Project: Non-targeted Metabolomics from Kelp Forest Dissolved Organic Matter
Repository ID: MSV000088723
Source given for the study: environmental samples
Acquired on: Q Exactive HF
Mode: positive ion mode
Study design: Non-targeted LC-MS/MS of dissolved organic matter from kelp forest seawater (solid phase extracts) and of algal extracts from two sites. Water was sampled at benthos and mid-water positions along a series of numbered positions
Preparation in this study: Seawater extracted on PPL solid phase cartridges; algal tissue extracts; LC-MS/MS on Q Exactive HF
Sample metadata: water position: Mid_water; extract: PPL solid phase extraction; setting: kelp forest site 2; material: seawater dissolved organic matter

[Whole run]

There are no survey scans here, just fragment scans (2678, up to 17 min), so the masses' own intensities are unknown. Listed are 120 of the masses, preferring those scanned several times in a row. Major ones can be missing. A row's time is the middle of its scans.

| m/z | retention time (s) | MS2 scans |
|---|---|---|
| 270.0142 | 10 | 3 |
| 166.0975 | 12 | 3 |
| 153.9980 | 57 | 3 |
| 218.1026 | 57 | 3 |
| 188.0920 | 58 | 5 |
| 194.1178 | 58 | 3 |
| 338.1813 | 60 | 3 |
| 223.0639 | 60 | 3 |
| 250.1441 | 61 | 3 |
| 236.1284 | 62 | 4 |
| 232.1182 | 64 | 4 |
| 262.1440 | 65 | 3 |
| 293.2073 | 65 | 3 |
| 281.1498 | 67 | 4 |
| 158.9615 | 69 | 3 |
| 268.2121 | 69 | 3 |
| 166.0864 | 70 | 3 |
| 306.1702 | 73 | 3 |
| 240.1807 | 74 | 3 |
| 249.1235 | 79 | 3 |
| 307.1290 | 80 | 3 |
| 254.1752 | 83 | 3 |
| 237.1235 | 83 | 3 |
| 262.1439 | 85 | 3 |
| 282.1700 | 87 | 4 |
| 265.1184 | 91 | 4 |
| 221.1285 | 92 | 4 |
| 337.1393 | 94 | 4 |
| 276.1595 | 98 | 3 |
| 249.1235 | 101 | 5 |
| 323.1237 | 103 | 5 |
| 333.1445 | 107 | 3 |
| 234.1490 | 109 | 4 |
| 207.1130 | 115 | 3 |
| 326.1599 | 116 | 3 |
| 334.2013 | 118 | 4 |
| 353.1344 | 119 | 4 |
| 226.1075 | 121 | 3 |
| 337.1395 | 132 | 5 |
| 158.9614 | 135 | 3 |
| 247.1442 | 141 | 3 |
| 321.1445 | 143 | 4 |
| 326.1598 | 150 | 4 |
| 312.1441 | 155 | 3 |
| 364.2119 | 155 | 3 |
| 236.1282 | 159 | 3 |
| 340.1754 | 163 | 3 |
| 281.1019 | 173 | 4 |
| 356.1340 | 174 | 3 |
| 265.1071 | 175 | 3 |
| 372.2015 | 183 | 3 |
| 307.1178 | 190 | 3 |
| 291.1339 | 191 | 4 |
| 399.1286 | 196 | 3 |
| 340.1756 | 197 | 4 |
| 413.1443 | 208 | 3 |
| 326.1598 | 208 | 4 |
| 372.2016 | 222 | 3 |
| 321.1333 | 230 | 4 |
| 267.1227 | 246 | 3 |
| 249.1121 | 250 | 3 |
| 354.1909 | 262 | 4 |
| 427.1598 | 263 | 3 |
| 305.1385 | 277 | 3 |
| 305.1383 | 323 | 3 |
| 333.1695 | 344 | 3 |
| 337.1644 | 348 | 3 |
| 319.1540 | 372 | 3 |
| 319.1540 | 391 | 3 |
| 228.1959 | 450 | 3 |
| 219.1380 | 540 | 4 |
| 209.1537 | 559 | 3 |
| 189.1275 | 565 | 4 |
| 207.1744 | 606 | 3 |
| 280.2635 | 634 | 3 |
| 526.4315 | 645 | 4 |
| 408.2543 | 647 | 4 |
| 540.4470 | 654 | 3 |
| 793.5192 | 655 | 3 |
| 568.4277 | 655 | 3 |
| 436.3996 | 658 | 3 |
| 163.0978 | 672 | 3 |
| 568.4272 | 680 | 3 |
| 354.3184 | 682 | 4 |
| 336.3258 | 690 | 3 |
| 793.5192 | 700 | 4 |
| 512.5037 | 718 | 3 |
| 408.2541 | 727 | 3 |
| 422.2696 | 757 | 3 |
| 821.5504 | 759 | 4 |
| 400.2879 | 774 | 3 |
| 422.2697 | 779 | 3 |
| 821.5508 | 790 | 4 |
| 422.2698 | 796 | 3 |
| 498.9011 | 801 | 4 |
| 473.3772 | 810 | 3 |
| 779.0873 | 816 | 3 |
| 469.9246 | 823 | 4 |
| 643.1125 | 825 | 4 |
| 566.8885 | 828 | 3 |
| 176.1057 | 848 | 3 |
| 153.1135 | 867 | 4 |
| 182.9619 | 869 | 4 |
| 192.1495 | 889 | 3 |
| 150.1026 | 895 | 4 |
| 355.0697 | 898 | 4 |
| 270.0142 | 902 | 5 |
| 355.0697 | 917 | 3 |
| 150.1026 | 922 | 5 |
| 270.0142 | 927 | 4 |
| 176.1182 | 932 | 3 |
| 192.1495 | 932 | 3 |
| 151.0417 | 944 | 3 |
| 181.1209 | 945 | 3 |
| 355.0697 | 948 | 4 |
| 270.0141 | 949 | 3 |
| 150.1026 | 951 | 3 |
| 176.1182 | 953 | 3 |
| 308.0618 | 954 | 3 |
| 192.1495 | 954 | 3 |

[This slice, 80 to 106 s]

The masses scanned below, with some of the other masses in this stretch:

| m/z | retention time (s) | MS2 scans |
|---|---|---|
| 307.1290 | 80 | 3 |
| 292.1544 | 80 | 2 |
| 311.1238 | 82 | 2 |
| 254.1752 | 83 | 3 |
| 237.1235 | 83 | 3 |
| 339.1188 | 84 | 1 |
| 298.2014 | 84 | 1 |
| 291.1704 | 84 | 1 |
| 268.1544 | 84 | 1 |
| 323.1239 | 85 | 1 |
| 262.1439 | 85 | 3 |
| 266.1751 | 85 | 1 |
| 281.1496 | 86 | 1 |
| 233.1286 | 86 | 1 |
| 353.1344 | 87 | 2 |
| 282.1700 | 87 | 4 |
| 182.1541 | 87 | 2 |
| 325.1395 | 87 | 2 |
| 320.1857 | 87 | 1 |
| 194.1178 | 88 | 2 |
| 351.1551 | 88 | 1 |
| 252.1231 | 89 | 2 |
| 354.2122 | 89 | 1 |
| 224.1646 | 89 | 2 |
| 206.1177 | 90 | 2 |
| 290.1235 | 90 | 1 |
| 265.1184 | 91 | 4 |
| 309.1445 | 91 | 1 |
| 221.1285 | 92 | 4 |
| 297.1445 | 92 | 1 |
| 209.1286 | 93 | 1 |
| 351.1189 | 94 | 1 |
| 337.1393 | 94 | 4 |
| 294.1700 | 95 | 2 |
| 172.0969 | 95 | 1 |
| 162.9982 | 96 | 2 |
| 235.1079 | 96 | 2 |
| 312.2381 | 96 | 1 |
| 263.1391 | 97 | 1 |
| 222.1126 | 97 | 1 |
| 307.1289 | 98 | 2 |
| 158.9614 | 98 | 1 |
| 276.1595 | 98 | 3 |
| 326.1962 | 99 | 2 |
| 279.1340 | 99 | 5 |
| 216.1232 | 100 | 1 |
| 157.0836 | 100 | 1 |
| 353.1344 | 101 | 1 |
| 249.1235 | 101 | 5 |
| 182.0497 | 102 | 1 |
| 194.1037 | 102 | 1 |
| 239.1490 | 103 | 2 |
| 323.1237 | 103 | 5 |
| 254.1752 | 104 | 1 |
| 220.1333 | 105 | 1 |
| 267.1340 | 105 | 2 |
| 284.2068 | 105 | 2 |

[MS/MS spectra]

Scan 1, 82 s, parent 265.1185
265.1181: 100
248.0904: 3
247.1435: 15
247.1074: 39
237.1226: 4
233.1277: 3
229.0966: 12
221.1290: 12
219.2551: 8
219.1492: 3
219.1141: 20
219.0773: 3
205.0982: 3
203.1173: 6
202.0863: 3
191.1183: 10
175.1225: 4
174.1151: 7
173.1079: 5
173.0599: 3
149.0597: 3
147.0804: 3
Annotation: Composition C13H17N2O4+; not identified further. Confidence 1.00.
Peaks:
  147.0804 = C10H11O+
  149.0597 = C9H9O2+
  173.0599 = C11H9O2+
  173.1079 = C11H13N2+
  174.1151 = C11H14N2+•
  175.1225 = C11H15N2+
  191.1183 = C11H15N2O+
  202.0863 = C12H12NO2+
  205.0982 = C11H13N2O2+
  219.0773 = C11H11N2O3+
  219.1141 = C12H15N2O2+
  221.1290 = C12H17N2O2+
  247.1074 = C13H15N2O3+
  265.1181 = precursor

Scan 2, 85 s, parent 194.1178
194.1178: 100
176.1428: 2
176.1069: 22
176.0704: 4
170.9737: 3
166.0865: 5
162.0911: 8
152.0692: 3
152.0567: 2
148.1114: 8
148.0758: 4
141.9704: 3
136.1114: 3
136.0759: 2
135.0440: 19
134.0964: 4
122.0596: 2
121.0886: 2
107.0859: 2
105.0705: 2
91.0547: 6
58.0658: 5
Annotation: Composition C11H16NO2+; not identified further. Confidence 1.00.
Peaks:
  58.0658 = C3H8N+
  91.0547 = C7H7+
  105.0705 = C8H9+
  107.0859 = C8H11+
  122.0596 = C7H8NO+
  134.0964 = C9H12N+
  135.0440 = C8H7O2+
  136.0759 = C8H10NO+
  136.1114 = C9H14N+
  148.0758 = C9H10NO+
  162.0911 = C10H12NO+
  166.0865 = C9H12NO2+
  176.1069 = C11H14NO+
  194.1178 = precursor

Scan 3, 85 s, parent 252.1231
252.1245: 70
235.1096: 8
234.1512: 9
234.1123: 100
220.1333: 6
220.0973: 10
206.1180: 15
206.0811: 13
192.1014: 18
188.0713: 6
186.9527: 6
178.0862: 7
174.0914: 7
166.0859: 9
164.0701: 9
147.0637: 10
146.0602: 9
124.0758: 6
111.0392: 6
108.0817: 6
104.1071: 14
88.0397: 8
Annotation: Likely formula C13H17NO4 ([M+H]+, ion C13H18NO4+). Confidence 0.95.
Peaks:
  88.0397 = C3H6NO2+
  104.1071 = C5H14NO+
  108.0817 = C7H10N+
  124.0758 = C7H10NO+
  146.0602 = C9H8NO+
  164.0701 = C9H10NO2+
  166.0859 = C9H12NO2+
  174.0914 = C11H12NO+
  178.0862 = C10H12NO2+
  188.0713 = C11H10NO2+
  192.1014 = C11H14NO2+
  206.0811 = C11H12NO3+
  206.1180 = C12H16NO2+
  220.0973 = C12H14NO3+
  234.1123 = C13H16NO3+
  252.1245 = precursor

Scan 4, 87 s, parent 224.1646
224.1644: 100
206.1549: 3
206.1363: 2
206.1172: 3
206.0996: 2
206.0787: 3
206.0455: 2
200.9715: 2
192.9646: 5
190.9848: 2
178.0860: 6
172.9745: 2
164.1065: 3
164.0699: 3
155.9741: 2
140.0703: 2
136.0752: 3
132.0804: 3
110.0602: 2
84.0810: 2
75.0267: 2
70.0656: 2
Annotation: Likely formula C13H21NO2 ([M+H]+, ion C13H22NO2+).

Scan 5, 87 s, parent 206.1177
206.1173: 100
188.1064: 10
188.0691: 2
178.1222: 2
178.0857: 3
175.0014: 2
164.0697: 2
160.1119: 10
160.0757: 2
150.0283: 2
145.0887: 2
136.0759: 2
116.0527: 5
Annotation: Composition C12H16NO2+; not identified further.

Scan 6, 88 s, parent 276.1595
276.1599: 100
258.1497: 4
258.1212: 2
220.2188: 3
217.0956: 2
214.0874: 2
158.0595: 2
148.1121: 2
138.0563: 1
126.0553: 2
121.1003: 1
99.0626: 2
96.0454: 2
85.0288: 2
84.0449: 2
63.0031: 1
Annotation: Composition C16H22NO3+; not identified further. Confidence 0.94.
Peaks:
  84.0449 = C4H6NO+
  85.0288 = C4H5O2+
  96.0454 = C5H6NO+
  126.0553 = C6H8NO2+
  148.1121 = C10H14N+
  158.0595 = C10H8NO+
  214.0874 = C13H12NO2+
  258.1497 = C16H20NO2+
  276.1599 = precursor
Structure candidates for C16H21NO3 [M+H]+, most likely first:
  1-(2-adamantylmethyl)-2-oxo-3H-pyrrole-4-carboxylic acid, O=C(O)C1=CN(CC2C3CC4CC(C3)CC2C4)C(=O)C1, p=0.17
  Annotine, CC12CC34C5CCCN3CC=CC4(O)C1CC5OC2=O, p=0.03
  none of these, p=0.80

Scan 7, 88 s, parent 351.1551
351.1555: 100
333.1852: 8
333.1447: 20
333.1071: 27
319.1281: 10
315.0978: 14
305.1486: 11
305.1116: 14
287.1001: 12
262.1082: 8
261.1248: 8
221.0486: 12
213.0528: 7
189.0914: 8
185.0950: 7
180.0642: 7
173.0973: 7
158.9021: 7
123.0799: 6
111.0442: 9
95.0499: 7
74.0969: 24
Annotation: Best ion formula, uncertain: C17H23N2O6+. This ion alone may not settle the call.

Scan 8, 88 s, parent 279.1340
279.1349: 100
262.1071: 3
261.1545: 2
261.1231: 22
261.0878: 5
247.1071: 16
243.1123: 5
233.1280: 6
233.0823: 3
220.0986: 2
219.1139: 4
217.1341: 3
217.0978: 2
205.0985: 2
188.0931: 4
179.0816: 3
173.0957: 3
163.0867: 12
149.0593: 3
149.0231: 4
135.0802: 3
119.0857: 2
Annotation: Likely formula C14H18N2O4 ([M+H]+, ion C14H19N2O4+). Confidence 0.81.
Peaks:
  119.0857 = C9H11+
  135.0802 = C9H11O+
  149.0231 = C8H5O3+
  149.0593 = C9H9O2+
  163.0867 = C9H11N2O+
  173.0957 = C12H13O+
  179.0816 = C9H11N2O2+
  188.0931 = C8H14NO4+
  205.0985 = C11H13N2O2+
  217.0978 = C12H13N2O2+
  217.1341 = C13H17N2O+
  219.1139 = C12H15N2O2+
  233.0823 = C13H13O4+
  261.1231 = C14H17N2O3+
  262.1071 = C14H16NO4+
  279.1349 = precursor

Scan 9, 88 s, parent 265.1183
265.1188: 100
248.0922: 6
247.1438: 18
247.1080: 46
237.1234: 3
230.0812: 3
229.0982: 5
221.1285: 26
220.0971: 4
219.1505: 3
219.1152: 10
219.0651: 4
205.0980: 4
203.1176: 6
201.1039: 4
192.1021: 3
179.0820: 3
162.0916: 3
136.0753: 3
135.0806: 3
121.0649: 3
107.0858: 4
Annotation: Composition C13H17N2O4+; not identified further. Confidence 1.00.
Peaks:
  107.0858 = C8H11+
  121.0649 = C8H9O+
  135.0806 = C9H11O+
  136.0753 = C8H10NO+
  162.0916 = C10H12NO+
  179.0820 = C9H11N2O2+
  192.1021 = C11H14NO2+
  203.1176 = C12H15N2O+
  205.0980 = C11H13N2O2+
  219.0651 = C12H11O4+
  220.0971 = C12H14NO3+
  221.1285 = C12H17N2O2+
  229.0982 = C13H13N2O2+
  230.0812 = C13H12NO3+
  237.1234 = C12H17N2O3+
  247.1080 = C13H15N2O3+
  248.0922 = C13H14NO4+
  265.1188 = precursor

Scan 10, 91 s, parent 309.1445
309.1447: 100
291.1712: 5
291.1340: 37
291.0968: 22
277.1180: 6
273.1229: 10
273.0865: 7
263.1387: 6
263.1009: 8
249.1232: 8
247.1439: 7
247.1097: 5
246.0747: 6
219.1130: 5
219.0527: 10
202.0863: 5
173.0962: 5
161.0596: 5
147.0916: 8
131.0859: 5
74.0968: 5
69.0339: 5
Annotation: Likely formula C15H20N2O5 ([M+H]+, ion C15H21N2O5+). Confidence 0.78.
Peaks:
  69.0339 = C4H5O+
  74.0968 = C4H12N+
  131.0859 = C10H11+
  147.0916 = C9H11N2+
  161.0596 = C10H9O2+
  173.0962 = C12H13O+
  202.0863 = C12H12NO2+
  219.0527 = C11H9NO4+•
  219.1130 = C12H15N2O2+
  247.1439 = C14H19N2O2+
  249.1232 = C13H17N2O3+
  263.1387 = C14H19N2O3+
  291.1340 = C15H19N2O4+
  309.1447 = precursor

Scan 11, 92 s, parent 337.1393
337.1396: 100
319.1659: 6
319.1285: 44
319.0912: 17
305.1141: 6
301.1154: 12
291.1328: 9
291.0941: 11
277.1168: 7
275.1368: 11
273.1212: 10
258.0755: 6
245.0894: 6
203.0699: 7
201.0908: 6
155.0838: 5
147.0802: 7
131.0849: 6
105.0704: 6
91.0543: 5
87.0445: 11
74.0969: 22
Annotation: Likely formula C16H20N2O6 ([M+H]+, ion C16H21N2O6+).

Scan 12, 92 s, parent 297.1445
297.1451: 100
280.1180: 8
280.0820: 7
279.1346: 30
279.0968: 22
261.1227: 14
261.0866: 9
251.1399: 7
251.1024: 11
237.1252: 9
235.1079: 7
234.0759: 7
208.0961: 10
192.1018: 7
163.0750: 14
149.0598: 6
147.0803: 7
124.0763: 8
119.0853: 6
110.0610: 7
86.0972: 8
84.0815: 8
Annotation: Composition C14H21N2O5+; not identified further. Confidence 0.96.
Peaks:
  84.0815 = C5H10N+
  86.0972 = C5H12N+
  110.0610 = C6H8NO+
  119.0853 = C9H11+
  124.0763 = C7H10NO+
  147.0803 = C10H11O+
  149.0598 = C9H9O2+
  163.0750 = C10H11O2+
  192.1018 = C11H14NO2+
  234.0759 = C12H12NO4+
  235.1079 = C12H15N2O3+
  251.1024 = C12H15N2O4+
  251.1399 = C13H19N2O3+
  279.1346 = C14H19N2O4+
  280.1180 = C14H18NO5+
  297.1451 = precursor

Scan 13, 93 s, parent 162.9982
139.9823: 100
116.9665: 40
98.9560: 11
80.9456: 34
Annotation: Reads as inorganic or metal-containing ion. Confidence 0.80.

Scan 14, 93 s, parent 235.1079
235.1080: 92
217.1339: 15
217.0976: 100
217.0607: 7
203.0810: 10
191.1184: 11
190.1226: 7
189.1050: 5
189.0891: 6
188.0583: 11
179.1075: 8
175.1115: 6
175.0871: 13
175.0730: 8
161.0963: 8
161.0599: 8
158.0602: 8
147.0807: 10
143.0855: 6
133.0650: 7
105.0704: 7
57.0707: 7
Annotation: Composition C12H15N2O3+; not identified further. Confidence 1.00.
Peaks:
  57.0707 = C4H9+
  105.0704 = C8H9+
  133.0650 = C9H9O+
  143.0855 = C11H11+
  147.0807 = C10H11O+
  158.0602 = C10H8NO+
  161.0599 = C10H9O2+
  161.0963 = C11H13O+
  175.0871 = C10H11N2O+
  179.1075 = C11H15O2+
  188.0583 = C10H8N2O2+•
  191.1184 = C11H15N2O+
  203.0810 = C11H11N2O2+
  217.0976 = C12H13N2O2+
  235.1080 = precursor

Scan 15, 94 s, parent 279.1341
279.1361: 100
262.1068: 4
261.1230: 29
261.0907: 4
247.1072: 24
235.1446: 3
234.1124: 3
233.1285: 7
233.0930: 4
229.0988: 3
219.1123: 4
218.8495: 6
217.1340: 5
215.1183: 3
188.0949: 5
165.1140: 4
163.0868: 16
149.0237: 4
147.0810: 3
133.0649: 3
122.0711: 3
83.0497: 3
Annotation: Best ion formula, uncertain: C14H19N2O4+. Confidence 0.76.
Peaks:
  83.0497 = C5H7O+
  133.0649 = C9H9O+
  147.0810 = C10H11O+
  149.0237 = C8H5O3+
  163.0868 = C9H11N2O+
  188.0949 = C11H12N2O+•
  215.1183 = C13H15N2O+
  217.1340 = C13H17N2O+
  233.0930 = C12H13N2O3+
  233.1285 = C13H17N2O2+
  234.1124 = C13H16NO3+
  235.1446 = C13H19N2O2+
  261.1230 = C14H17N2O3+
  279.1361 = precursor

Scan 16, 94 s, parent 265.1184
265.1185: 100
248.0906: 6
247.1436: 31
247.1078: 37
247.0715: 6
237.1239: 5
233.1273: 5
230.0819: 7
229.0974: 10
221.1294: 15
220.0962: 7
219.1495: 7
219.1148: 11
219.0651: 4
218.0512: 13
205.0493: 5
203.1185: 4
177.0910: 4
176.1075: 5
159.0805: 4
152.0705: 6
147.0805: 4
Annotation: Composition C13H17N2O4+; not identified further. Confidence 1.00.
Peaks:
  147.0805 = C10H11O+
  152.0705 = C8H10NO2+
  159.0805 = C11H11O+
  176.1075 = C11H14NO+
  177.0910 = C11H13O2+
  203.1185 = C12H15N2O+
  205.0493 = C11H9O4+
  219.0651 = C12H11O4+
  221.1294 = C12H17N2O2+
  229.0974 = C13H13N2O2+
  230.0819 = C13H12NO3+
  237.1239 = C12H17N2O3+
  247.1078 = C13H15N2O3+
  265.1185 = precursor

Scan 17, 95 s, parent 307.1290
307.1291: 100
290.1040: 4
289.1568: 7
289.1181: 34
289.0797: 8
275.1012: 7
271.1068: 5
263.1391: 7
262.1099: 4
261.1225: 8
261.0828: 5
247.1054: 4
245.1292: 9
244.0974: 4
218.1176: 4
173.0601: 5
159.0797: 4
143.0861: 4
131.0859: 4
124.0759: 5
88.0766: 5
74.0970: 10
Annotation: Composition C15H19N2O5+; not identified further. Confidence 0.93.
Peaks:
  74.0970 = C4H12N+
  88.0766 = C4H10NO+
  124.0759 = C7H10NO+
  131.0859 = C10H11+
  143.0861 = C11H11+
  173.0601 = C11H9O2+
  218.1176 = C13H16NO2+
  244.0974 = C14H14NO3+
  245.1292 = C14H17N2O2+
  263.1391 = C14H19N2O3+
  289.1181 = C15H17N2O4+
  307.1291 = precursor

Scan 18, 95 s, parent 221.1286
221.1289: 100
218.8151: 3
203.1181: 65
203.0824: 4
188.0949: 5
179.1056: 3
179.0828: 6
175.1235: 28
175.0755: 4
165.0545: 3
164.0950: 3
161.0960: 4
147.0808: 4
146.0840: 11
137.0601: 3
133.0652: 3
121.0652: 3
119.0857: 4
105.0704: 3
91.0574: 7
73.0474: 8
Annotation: Composition C12H17N2O2+; not identified further. Confidence 1.00.
Peaks:
  105.0704 = C8H9+
  119.0857 = C9H11+
  121.0652 = C8H9O+
  133.0652 = C9H9O+
  137.0601 = C8H9O2+
  146.0840 = C9H10N2+•
  147.0808 = C10H11O+
  161.0960 = C11H13O+
  175.0755 = C11H11O2+
  175.1235 = C11H15N2+
  179.0828 = C9H11N2O2+
  203.1181 = C12H15N2O+
  221.1289 = precursor

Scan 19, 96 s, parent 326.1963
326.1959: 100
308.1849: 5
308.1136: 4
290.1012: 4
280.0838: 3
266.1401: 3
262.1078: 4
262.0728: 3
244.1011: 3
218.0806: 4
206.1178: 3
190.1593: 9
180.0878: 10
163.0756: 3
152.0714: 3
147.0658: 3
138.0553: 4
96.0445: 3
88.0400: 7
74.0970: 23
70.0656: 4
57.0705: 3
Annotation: Likely formula C17H27NO5 ([M+H]+, ion C17H28NO5+). Confidence 0.78.
Peaks:
  57.0705 = C4H9+
  70.0656 = C4H8N+
  74.0970 = C4H12N+
  88.0400 = C3H6NO2+
  96.0445 = C5H6NO+
  138.0553 = C7H8NO2+
  147.0658 = C6H11O4+
  152.0714 = C8H10NO2+
  163.0756 = C10H11O2+
  180.0878 = C6H14NO5+
  190.1593 = C13H20N+
  206.1178 = C12H16NO2+
  266.1401 = C14H20NO4+
  326.1959 = precursor
Structure candidates for C17H27NO5 [M+H]+, most likely first:
  CC(C)CN(CC(C)C)C(=O)CCCC(O)=C1C(=O)COC1=O, p=0.04
  Awajanomycin, CCCCCCCC(O)C=CC1C2OC(=O)C1(O)C(=O)NC2C, p=0.03
  CC(O)c1ccc2c(c1)OCCOCCN(C)CCOCCO2, p=0.03
  none of these, p=0.90

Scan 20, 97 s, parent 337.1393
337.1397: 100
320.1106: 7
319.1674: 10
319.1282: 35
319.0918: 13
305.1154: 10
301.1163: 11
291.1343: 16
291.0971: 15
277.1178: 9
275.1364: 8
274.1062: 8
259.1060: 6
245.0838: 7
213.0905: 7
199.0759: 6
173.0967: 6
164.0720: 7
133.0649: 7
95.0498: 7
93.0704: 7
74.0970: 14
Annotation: Likely formula C16H20N2O6 ([M+H]+, ion C16H21N2O6+).

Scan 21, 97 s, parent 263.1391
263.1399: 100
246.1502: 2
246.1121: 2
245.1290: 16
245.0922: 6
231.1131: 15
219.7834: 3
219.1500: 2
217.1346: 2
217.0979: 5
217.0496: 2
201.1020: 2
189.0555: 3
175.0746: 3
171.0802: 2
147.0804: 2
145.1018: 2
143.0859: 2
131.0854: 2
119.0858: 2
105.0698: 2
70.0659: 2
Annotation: Best ion formula, uncertain: C14H19N2O3+. Confidence 0.90.
Peaks:
  70.0659 = C4H8N+
  105.0698 = C8H9+
  119.0858 = C9H11+
  131.0854 = C10H11+
  143.0859 = C11H11+
  145.1018 = C11H13+
  147.0804 = C10H11O+
  171.0802 = C12H11O+
  189.0555 = C11H9O3+
  201.1020 = C12H13N2O+
  217.0979 = C12H13N2O2+
  217.1346 = C13H17N2O+
  219.1500 = C13H19N2O+
  231.1131 = C13H15N2O2+
  245.1290 = C14H17N2O2+
  246.1121 = C14H16NO3+
  263.1399 = precursor

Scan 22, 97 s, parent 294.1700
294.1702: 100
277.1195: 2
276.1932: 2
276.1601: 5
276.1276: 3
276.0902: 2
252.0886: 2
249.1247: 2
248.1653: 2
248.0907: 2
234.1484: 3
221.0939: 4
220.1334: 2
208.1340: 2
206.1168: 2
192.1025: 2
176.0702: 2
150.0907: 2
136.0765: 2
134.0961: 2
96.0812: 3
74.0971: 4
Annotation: Composition C16H24NO4+; not identified further.

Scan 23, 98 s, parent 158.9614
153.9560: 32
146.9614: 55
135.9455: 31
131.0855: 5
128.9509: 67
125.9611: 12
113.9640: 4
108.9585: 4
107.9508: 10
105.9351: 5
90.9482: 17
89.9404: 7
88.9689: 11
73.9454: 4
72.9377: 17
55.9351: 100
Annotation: Reads as salt cluster ion. Confidence 0.80.

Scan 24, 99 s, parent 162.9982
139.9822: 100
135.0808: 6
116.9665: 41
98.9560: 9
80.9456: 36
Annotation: Reads as inorganic or metal-containing ion. A better scan would help confirm this. Confidence 0.78.

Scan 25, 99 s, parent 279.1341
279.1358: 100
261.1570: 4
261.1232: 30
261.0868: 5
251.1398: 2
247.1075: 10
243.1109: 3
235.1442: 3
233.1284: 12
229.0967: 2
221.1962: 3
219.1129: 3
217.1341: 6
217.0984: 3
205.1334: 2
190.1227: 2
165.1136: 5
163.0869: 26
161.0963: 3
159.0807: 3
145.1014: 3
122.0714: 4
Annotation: Composition C14H19N2O4+; not identified further. Confidence 0.99.
Peaks:
  145.1014 = C11H13+
  159.0807 = C11H11O+
  161.0963 = C11H13O+
  163.0869 = C9H11N2O+
  190.1227 = C12H16NO+
  205.1334 = C12H17N2O+
  217.0984 = C12H13N2O2+
  217.1341 = C13H17N2O+
  219.1129 = C12H15N2O2+
  233.1284 = C13H17N2O2+
  235.1442 = C13H19N2O2+
  247.1075 = C13H15N2O3+
  251.1398 = C13H19N2O3+
  261.1232 = C14H17N2O3+
  279.1358 = precursor

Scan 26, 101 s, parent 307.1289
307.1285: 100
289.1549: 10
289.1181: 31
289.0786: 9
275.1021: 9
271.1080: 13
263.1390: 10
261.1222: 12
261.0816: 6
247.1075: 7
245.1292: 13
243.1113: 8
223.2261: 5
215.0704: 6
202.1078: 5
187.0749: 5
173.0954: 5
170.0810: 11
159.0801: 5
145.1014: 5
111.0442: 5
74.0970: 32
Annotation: Composition C15H19N2O5+; not identified further. Confidence 0.95.
Peaks:
  74.0970 = C4H12N+
  111.0442 = C6H7O2+
  145.1014 = C11H13+
  159.0801 = C11H11O+
  170.0810 = C8H12NO3+
  187.0749 = C12H11O2+
  202.1078 = C9H16NO4+
  215.0704 = C13H11O3+
  243.1113 = C11H17NO5+•
  245.1292 = C14H17N2O2+
  247.1075 = C13H15N2O3+
  263.1390 = C14H19N2O3+
  271.1080 = C15H15N2O3+
  289.1181 = C15H17N2O4+
  307.1285 = precursor

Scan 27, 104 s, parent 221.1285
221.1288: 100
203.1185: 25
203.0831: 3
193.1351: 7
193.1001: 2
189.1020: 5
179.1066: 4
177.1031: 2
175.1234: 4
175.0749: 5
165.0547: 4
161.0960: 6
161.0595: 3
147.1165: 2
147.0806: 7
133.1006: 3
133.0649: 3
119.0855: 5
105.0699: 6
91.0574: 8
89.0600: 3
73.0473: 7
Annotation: Composition C12H17N2O2+; not identified further. Confidence 0.98.
Peaks:
  105.0699 = C8H9+
  119.0855 = C9H11+
  133.0649 = C9H9O+
  133.1006 = C10H13+
  147.0806 = C10H11O+
  147.1165 = C11H15+
  161.0595 = C10H9O2+
  161.0960 = C11H13O+
  175.0749 = C11H11O2+
  175.1234 = C11H15N2+
  177.1031 = C10H13N2O+
  179.1066 = C11H15O2+
  189.1020 = C11H13N2O+
  203.1185 = C12H15N2O+
  221.1288 = precursor

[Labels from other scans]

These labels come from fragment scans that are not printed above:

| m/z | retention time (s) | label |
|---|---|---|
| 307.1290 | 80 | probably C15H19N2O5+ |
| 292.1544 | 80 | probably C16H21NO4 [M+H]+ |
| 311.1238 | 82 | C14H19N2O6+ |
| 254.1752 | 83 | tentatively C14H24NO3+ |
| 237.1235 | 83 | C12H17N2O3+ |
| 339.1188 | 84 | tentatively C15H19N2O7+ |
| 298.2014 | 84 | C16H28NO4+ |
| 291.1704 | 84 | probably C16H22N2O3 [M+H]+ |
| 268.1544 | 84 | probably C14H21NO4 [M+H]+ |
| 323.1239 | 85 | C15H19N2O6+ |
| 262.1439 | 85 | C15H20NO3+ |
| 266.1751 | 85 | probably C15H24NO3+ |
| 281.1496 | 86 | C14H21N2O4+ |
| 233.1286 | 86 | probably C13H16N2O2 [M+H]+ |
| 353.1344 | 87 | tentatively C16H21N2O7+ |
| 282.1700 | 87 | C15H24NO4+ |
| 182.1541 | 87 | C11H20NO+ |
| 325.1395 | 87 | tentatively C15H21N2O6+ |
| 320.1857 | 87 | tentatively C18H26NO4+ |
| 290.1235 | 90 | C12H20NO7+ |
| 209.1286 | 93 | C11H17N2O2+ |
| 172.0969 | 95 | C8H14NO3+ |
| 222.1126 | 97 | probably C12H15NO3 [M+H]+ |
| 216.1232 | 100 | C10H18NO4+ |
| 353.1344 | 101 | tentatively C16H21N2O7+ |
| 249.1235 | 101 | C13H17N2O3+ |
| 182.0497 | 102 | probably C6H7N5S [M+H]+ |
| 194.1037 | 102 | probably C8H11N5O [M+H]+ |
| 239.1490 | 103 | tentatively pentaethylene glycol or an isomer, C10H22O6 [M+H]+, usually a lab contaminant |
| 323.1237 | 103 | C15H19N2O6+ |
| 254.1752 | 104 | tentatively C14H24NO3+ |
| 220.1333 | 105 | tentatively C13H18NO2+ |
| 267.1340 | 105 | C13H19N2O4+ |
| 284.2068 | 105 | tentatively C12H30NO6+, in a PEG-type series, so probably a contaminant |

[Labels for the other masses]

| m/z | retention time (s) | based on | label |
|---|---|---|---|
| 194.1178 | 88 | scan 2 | C11H16NO2+ |
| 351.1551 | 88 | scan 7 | tentatively C17H23N2O6+ |
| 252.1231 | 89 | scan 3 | probably C13H17NO4 [M+H]+ |
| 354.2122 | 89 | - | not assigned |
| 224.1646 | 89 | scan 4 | probably C13H21NO2 [M+H]+ |
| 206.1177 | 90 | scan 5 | probably C12H16NO2+ |
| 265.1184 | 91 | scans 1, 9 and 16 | C13H17N2O4+ |
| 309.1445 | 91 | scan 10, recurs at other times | probably C15H20N2O5 [M+H]+ (perhaps background, or a peak's tail) |
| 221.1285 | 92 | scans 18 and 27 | C12H17N2O2+ |
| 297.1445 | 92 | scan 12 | C14H21N2O5+ |
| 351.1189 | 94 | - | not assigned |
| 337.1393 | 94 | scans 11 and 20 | probably C16H20N2O6 [M+H]+ |
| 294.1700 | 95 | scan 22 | probably C16H24NO4+ |
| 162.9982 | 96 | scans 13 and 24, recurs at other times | probably an inorganic or metal-containing ion (perhaps background, or a peak's tail) |
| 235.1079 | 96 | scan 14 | C12H15N2O3+ |
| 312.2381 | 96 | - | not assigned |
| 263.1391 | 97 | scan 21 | tentatively C14H19N2O3+ |
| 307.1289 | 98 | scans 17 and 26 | C15H19N2O5+ |
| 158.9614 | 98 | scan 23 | probably a salt cluster ion |
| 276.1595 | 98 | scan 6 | C16H22NO3+ |
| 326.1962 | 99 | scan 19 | probably C17H27NO5 [M+H]+ |
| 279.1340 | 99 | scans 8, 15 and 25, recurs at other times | probably C14H18N2O4 [M+H]+ (perhaps background, or a peak's tail) |
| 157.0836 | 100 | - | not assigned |